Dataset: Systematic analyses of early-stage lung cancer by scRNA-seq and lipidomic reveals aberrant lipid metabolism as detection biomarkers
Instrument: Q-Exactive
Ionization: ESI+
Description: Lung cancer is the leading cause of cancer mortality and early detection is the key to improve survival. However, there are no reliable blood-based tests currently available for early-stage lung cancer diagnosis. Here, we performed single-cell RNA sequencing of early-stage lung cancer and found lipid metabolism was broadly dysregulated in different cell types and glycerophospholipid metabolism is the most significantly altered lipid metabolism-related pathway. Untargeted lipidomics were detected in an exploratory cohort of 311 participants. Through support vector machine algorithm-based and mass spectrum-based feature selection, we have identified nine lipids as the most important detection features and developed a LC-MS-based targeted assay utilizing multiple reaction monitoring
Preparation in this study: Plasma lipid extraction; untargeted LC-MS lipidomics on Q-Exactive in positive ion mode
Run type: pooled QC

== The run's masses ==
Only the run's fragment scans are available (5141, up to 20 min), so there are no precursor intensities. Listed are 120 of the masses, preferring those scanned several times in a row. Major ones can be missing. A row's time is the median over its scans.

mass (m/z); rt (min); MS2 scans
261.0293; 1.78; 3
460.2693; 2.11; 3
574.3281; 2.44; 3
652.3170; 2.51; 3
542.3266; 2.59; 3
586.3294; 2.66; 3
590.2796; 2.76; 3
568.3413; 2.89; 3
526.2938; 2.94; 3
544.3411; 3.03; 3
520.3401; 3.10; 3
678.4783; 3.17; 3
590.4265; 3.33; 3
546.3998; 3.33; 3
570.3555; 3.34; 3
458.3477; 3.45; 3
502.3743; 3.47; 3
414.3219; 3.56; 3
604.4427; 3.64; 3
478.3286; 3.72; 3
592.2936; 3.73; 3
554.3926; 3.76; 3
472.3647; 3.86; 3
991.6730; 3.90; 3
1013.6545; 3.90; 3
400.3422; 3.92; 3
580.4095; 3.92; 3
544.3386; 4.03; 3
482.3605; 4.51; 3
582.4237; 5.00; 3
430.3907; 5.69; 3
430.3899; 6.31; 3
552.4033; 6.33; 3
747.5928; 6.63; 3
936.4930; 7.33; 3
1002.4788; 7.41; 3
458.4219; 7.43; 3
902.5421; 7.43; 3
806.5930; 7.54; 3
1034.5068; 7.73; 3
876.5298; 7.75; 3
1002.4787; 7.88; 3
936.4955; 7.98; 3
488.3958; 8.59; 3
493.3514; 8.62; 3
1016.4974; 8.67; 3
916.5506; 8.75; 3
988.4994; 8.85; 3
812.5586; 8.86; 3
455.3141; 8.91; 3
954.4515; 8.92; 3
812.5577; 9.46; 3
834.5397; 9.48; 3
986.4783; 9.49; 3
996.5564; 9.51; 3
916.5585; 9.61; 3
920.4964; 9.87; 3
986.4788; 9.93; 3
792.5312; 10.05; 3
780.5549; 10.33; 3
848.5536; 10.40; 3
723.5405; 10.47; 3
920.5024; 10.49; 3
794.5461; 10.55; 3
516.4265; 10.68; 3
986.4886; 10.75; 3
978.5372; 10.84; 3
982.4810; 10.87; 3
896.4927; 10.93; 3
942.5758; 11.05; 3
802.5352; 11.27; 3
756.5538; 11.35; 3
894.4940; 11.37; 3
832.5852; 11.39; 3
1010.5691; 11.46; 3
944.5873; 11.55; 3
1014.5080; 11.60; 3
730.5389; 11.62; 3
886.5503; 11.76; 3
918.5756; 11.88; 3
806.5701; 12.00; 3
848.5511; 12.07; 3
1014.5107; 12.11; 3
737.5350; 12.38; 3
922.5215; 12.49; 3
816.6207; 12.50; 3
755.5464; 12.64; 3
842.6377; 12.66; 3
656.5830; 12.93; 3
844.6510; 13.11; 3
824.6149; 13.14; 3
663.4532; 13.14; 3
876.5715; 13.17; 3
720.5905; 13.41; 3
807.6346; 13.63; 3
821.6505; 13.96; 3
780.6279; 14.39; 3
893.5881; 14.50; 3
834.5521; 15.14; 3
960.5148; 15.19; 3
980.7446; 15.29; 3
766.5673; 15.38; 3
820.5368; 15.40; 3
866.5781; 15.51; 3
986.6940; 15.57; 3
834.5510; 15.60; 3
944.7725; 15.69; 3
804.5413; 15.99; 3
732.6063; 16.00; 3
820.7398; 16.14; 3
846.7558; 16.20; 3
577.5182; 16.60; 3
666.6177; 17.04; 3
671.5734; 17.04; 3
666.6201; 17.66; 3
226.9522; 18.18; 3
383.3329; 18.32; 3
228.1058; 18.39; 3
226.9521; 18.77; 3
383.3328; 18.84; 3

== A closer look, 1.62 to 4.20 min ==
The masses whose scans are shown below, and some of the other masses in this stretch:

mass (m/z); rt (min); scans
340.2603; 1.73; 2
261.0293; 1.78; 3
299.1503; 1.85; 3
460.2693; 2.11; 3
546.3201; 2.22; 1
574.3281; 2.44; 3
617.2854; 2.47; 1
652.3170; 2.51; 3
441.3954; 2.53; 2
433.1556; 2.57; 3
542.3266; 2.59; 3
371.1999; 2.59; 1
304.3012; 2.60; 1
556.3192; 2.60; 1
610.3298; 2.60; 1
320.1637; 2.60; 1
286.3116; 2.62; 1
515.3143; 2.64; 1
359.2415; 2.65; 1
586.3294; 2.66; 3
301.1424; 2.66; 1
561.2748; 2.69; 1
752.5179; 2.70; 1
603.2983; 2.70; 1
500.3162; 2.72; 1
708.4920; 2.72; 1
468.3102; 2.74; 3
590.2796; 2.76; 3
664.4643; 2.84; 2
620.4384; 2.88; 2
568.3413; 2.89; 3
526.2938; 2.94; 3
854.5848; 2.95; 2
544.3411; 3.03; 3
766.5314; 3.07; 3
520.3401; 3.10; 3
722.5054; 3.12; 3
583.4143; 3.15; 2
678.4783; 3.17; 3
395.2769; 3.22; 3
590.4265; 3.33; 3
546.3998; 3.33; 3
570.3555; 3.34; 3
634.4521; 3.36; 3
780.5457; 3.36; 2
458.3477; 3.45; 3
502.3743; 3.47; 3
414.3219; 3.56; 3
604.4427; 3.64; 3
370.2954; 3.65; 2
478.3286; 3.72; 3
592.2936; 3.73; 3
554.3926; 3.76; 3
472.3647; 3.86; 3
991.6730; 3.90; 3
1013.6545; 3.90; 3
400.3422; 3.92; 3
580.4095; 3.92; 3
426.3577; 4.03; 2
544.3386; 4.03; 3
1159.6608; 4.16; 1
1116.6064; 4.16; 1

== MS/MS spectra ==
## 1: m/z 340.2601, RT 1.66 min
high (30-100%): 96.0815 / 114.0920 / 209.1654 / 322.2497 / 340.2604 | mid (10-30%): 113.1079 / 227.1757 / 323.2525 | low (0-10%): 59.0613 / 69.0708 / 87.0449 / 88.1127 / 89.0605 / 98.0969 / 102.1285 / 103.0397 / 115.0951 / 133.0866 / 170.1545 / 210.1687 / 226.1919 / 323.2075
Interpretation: [M+H]+ of C18H33N3O3, probably O=C1CCCCCNC(=O)CCCCCNC(=O)CCCCCN1. (p = 0.73). Class: Lactams.
Assigned peaks:
- 59.0613 = C2H7N2+
- 69.0708 = C5H9+
- 88.1127 = C5H14N+
- 96.0815 = C6H10N+
- 98.0969 = C6H12N+
- 102.1285 = C6H16N+
- 103.0397 = C4H7O3+
- 113.1079 = C6H13N2+
- 114.0920 = C6H12NO+
- 170.1545 = C10H20NO+
- 209.1654 = C12H21N2O+
- 226.1919 = C12H24N3O+
- 227.1757 = C12H23N2O2+
- 322.2497 = C18H32N3O2+
- 340.2604 = C18H34N3O3+ precursor
Chance of each structure for C18H33N3O3 [M+H]+:
- O=C1CCCCCNC(=O)CCCCCNC(=O)CCCCCN1, p=73%
- other, p=27%

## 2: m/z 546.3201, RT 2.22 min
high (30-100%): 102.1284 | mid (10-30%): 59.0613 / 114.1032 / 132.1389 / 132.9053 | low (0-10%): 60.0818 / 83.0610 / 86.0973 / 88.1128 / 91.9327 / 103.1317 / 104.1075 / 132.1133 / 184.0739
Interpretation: Small ions: 132.1389 C7H18NO+, 104.1075 C5H14NO+, 102.1284 C6H16N+, 60.0818 C3H10N+, 59.0613 C2H7N2+. Formula: undetermined. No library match.

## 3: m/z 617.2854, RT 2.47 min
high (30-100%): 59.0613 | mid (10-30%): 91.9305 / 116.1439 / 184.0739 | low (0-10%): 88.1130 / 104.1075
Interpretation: Small ions: 116.1439 C7H18N+, 104.1075 C5H14NO+, 88.1130 C5H14N+, 59.0613 C2H7N2+. Formula: undetermined. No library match.

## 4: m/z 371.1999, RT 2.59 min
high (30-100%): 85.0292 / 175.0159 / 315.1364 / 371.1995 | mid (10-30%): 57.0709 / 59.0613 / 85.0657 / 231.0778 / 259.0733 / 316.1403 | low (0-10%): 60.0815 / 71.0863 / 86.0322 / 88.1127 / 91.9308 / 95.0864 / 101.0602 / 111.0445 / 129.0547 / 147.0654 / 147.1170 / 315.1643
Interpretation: Likely formula C21H26N2O4 ([M+H]+, ion C21H27N2O4+). (p = 0.76).
Assigned peaks:
- 57.0709 = C4H9+
- 59.0613 = C2H7N2+
- 60.0815 = C3H10N+
- 85.0292 = C4H5O2+
- 85.0657 = C5H9O+
- 88.1127 = C5H14N+
- 101.0602 = C5H9O2+
- 111.0445 = C6H7O2+
- 129.0547 = C6H9O3+
- 147.0654 = C6H11O4+
- 231.0778 = C12H11N2O3+
- 259.0733 = C13H11N2O4+
- 315.1364 = C17H19N2O4+
- 371.1995 = C21H27N2O4+ precursor

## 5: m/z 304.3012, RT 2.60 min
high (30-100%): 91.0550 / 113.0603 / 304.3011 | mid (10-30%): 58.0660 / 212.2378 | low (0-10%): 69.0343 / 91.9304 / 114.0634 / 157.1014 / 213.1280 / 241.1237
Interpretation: Composition C21H38N+; not identified further.

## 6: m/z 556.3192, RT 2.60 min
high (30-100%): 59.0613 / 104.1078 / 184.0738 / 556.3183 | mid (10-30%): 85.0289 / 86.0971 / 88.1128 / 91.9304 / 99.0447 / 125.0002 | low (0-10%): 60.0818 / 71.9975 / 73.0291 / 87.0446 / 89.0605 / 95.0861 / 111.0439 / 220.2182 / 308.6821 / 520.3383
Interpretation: Small ions: 104.1078 C5H14NO+, 89.0605 C4H9O2+, 88.1128 C5H14N+, 86.0971 C5H12N+, 85.0289 C4H5O2+, 60.0818 C3H10N+, 59.0613 C2H7N2+. Commonly read as 104.1078 (choline), though other structures fit. Formula: undetermined. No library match.

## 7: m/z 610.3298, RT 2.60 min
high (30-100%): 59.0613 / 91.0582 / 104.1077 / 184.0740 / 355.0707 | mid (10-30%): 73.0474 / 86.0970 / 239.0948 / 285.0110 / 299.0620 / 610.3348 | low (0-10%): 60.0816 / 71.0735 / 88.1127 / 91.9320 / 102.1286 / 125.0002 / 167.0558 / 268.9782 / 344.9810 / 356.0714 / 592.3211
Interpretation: Small ions: 104.1077 C5H14NO+, 88.1127 C5H14N+, 86.0970 C5H12N+, 60.0816 C3H10N+, 59.0613 C2H7N2+. Commonly read as 104.1077 (choline), though other structures fit. Formula: undetermined. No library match.

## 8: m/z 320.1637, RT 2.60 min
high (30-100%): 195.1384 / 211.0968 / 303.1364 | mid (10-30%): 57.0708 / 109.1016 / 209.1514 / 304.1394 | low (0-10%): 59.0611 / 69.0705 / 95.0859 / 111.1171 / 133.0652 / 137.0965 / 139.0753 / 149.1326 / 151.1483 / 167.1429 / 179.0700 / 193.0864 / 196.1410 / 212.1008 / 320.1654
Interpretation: Small ions: 111.1171 C8H15+, 109.1016 C8H13+, 57.0708 C4H9+. Formula: undetermined. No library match.

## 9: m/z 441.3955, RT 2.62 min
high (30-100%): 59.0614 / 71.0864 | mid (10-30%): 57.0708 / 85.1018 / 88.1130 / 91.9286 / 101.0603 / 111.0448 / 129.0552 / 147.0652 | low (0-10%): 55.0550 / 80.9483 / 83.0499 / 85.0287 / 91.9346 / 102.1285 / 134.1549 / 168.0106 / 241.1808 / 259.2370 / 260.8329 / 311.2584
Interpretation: Likely formula C27H52O4 ([M+H]+, ion C27H53O4+). (p = 0.90). Class: Fatty Acyls.
Assigned peaks:
- 57.0708 = C4H9+
- 71.0864 = C5H11+
- 83.0499 = C5H7O+
- 85.1018 = C6H13+
- 101.0603 = C5H9O2+
- 111.0448 = C6H7O2+
- 129.0552 = C6H9O3+
- 147.0652 = C6H11O4+
- 241.1808 = C14H25O3+
- 311.2584 = C19H35O3+
Chance of each structure for C27H52O4 [M+H]+:
- CCCCCCCCCCCCCOC(=O)CCCCC(=O)OCCCCCCCC (in silico), p=14%
- other, p=86%

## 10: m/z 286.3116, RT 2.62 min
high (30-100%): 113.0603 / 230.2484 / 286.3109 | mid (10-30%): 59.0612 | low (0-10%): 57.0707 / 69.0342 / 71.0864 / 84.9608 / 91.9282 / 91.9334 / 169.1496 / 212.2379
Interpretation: Best ion formula, uncertain: C18H40NO+.

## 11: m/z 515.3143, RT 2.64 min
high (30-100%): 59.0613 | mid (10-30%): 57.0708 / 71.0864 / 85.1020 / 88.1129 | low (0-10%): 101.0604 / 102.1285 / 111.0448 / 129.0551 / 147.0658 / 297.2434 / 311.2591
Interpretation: Best ion formula, uncertain: C29H48KO5+. Another ion of the same compound would help confirm this. Much of the strong signal is not assigned to this ion.

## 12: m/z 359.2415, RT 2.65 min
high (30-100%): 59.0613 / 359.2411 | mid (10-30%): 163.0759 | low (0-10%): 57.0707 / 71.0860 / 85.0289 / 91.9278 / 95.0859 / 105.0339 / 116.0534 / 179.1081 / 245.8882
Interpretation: Composition C17H36NaO6+; not identified further. Another ion of the same compound would help confirm this.

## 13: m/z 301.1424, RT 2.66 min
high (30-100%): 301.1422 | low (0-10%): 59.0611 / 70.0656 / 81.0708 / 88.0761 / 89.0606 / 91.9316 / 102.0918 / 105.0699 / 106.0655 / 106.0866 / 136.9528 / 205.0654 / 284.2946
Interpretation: Small ions: 106.0866 C4H12NO2+, 89.0606 C4H9O2+, 88.0761 C4H10NO+, 81.0708 C6H9+, 70.0656 C4H8N+, 59.0611 C2H7N2+. Commonly read as 89.0606 (polyethylene glycol unit), 70.0656 (proline immonium), though other structures fit. Formula: undetermined. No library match.

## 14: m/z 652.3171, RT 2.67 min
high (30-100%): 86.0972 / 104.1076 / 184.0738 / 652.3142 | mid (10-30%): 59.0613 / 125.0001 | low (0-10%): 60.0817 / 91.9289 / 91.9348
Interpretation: Small ions: 104.1076 C5H14NO+, 86.0972 C5H12N+, 60.0817 C3H10N+, 59.0613 C2H7N2+. Commonly read as 104.1076 (choline), though other structures fit. Formula candidates: C42H42N3O4+ 0.17. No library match.

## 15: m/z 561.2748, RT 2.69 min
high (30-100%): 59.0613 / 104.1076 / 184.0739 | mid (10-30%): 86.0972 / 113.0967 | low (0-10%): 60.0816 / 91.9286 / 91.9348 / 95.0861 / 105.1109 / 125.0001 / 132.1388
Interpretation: Small ions: 132.1388 C7H18NO+, 104.1076 C5H14NO+, 86.0972 C5H12N+, 60.0816 C3H10N+, 59.0613 C2H7N2+. Commonly read as 104.1076 (choline), though other structures fit. Formula: undetermined. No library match.

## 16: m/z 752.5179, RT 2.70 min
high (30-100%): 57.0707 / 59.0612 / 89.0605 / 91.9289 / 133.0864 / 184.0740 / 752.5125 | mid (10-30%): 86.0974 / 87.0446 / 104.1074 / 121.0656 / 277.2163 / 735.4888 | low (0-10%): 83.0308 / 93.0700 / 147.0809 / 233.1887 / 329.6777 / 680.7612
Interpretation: Small ions: 104.1074 C5H14NO+, 89.0605 C4H9O2+, 87.0446 C4H7O2+, 86.0974 C5H12N+, 59.0612 C2H7N2+, 57.0707 C4H9+. Commonly read as 89.0605 (polyethylene glycol unit), though other structures fit. Formula candidates: C39H70N5O9+ 0.18. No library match.

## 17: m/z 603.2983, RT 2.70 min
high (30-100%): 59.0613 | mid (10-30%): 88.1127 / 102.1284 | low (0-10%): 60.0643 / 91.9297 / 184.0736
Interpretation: Small ions: 102.1284 C6H16N+, 88.1127 C5H14N+, 59.0613 C2H7N2+. Formula: undetermined. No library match.

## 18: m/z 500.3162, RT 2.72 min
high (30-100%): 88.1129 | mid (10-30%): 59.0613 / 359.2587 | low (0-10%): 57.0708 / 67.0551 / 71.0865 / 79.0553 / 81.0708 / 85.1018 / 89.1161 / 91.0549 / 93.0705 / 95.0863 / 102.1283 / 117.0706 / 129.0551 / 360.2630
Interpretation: Small ions: 88.1129 C5H14N+, 59.0613 C2H7N2+. Formula: undetermined. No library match.

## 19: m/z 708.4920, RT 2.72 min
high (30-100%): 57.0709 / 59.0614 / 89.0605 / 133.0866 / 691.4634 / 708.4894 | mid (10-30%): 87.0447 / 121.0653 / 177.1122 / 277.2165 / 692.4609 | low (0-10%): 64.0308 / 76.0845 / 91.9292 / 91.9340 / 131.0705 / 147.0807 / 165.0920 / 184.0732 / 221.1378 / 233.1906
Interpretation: Best ion formula, uncertain: C36H70NO12+. (p = 0.61).
Assigned peaks:
- 57.0709 = C4H9+
- 87.0447 = C4H7O2+
- 89.0605 = C4H9O2+
- 121.0653 = C8H9O+
- 131.0705 = C6H11O3+
- 133.0866 = C6H13O3+
- 147.0807 = C10H11O+
- 165.0920 = C10H13O2+
- 177.1122 = C8H17O4+
- 221.1378 = C10H21O5+
- 233.1906 = C16H25O+
- 277.2165 = C18H29O2+
- 691.4634 = C36H67O12+
- 692.4609 = C35H66NO12+
- 708.4894 = C36H70NO12+ precursor
Chance of each structure for C36H66O12 [M+NH4]+:
- Octoxynol-11, CC(C)(C)CC(C)(C)c1ccc(OCCOCCOCCOCCOCCOCCOCCOCCOCCOCCOCCO)cc1, p=44%
- CCCCCCCCc1ccc(OCCOCCOCCOCCOCCOCCOCCOCCOCCOCCOCCO)cc1, p=4%
- other, p=52%

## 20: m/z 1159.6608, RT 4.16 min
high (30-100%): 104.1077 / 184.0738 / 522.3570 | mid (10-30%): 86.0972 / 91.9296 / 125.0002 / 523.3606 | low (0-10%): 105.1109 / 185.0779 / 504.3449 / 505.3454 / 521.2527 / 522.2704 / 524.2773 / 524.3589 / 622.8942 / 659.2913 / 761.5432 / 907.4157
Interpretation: Small ions: 104.1077 C5H14NO+, 86.0972 C5H12N+. Commonly read as 104.1077 (choline), though other structures fit. Formula: undetermined. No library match.

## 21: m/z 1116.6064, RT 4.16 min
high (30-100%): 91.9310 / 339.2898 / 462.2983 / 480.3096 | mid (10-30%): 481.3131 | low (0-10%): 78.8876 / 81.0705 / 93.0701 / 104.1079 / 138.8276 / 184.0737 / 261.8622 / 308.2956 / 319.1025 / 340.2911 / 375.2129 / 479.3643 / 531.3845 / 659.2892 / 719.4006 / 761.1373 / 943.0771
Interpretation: Small ions: 104.1079 C5H14NO+, 81.0705 C6H9+. Formula: undetermined. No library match.

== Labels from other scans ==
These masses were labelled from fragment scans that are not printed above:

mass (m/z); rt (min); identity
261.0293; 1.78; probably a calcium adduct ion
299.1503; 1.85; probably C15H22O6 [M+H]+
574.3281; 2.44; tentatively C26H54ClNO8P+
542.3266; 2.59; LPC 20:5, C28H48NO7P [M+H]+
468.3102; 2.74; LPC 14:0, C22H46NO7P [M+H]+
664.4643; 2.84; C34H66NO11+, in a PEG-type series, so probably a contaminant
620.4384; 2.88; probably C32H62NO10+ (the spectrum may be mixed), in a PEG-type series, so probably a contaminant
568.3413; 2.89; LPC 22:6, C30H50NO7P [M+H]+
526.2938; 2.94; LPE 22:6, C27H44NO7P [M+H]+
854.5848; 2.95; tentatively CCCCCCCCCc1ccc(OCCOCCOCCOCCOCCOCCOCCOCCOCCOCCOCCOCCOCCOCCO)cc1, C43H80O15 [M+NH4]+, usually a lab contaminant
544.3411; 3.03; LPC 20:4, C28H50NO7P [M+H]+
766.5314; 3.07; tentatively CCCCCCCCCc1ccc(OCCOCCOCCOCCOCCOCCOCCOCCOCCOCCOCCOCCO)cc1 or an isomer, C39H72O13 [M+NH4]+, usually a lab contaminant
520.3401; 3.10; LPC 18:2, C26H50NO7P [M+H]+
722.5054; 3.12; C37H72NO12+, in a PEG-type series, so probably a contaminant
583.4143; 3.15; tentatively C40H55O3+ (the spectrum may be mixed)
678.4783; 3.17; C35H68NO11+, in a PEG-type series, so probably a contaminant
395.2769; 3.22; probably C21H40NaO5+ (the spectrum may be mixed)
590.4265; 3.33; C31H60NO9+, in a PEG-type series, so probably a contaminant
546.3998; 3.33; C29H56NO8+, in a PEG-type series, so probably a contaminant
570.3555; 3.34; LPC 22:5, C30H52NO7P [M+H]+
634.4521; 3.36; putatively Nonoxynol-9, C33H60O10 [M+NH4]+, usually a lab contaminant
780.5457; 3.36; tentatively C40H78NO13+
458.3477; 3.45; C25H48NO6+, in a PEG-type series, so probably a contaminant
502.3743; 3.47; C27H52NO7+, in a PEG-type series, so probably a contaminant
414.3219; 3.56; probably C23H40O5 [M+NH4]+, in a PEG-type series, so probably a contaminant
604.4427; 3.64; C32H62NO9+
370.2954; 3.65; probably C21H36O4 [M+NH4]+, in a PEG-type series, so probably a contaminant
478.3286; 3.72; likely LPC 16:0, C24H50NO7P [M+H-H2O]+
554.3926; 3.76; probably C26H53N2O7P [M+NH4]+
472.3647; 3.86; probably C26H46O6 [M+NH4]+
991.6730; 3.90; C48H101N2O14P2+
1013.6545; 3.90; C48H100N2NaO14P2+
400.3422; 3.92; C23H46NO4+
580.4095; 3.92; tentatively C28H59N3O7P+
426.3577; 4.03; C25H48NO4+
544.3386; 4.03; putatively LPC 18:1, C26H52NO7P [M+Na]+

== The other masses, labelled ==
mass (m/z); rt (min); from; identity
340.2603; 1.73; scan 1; likely O=C1CCCCCNC(=O)CCCCCNC(=O)CCCCCN1, C18H33N3O3 [M+H]+, usually a lab contaminant
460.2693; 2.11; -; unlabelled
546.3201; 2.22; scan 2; unlabelled
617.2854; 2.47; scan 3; unlabelled
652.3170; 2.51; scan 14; unlabelled
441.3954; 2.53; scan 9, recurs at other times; probably C27H52O4 [M+H]+ (perhaps background, or a peak's tail)
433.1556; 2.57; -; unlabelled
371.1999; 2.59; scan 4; probably C21H26N2O4 [M+H]+
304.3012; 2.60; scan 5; probably C21H38N+
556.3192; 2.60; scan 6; unlabelled
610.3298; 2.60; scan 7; unlabelled
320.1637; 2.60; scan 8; unlabelled
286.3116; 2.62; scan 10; tentatively C18H40NO+
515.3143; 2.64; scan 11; tentatively C29H48KO5+ (the spectrum may be mixed)
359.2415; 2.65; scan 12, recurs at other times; probably C17H36NaO6+ (perhaps background, or a peak's tail)
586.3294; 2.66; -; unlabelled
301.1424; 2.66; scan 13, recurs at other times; unlabelled (perhaps background, or a peak's tail)
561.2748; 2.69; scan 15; unlabelled
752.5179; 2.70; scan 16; unlabelled
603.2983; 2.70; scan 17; unlabelled
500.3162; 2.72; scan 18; unlabelled
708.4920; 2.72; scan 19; tentatively C36H70NO12+
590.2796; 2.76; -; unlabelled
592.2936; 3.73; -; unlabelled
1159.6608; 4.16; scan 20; unlabelled
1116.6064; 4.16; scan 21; unlabelled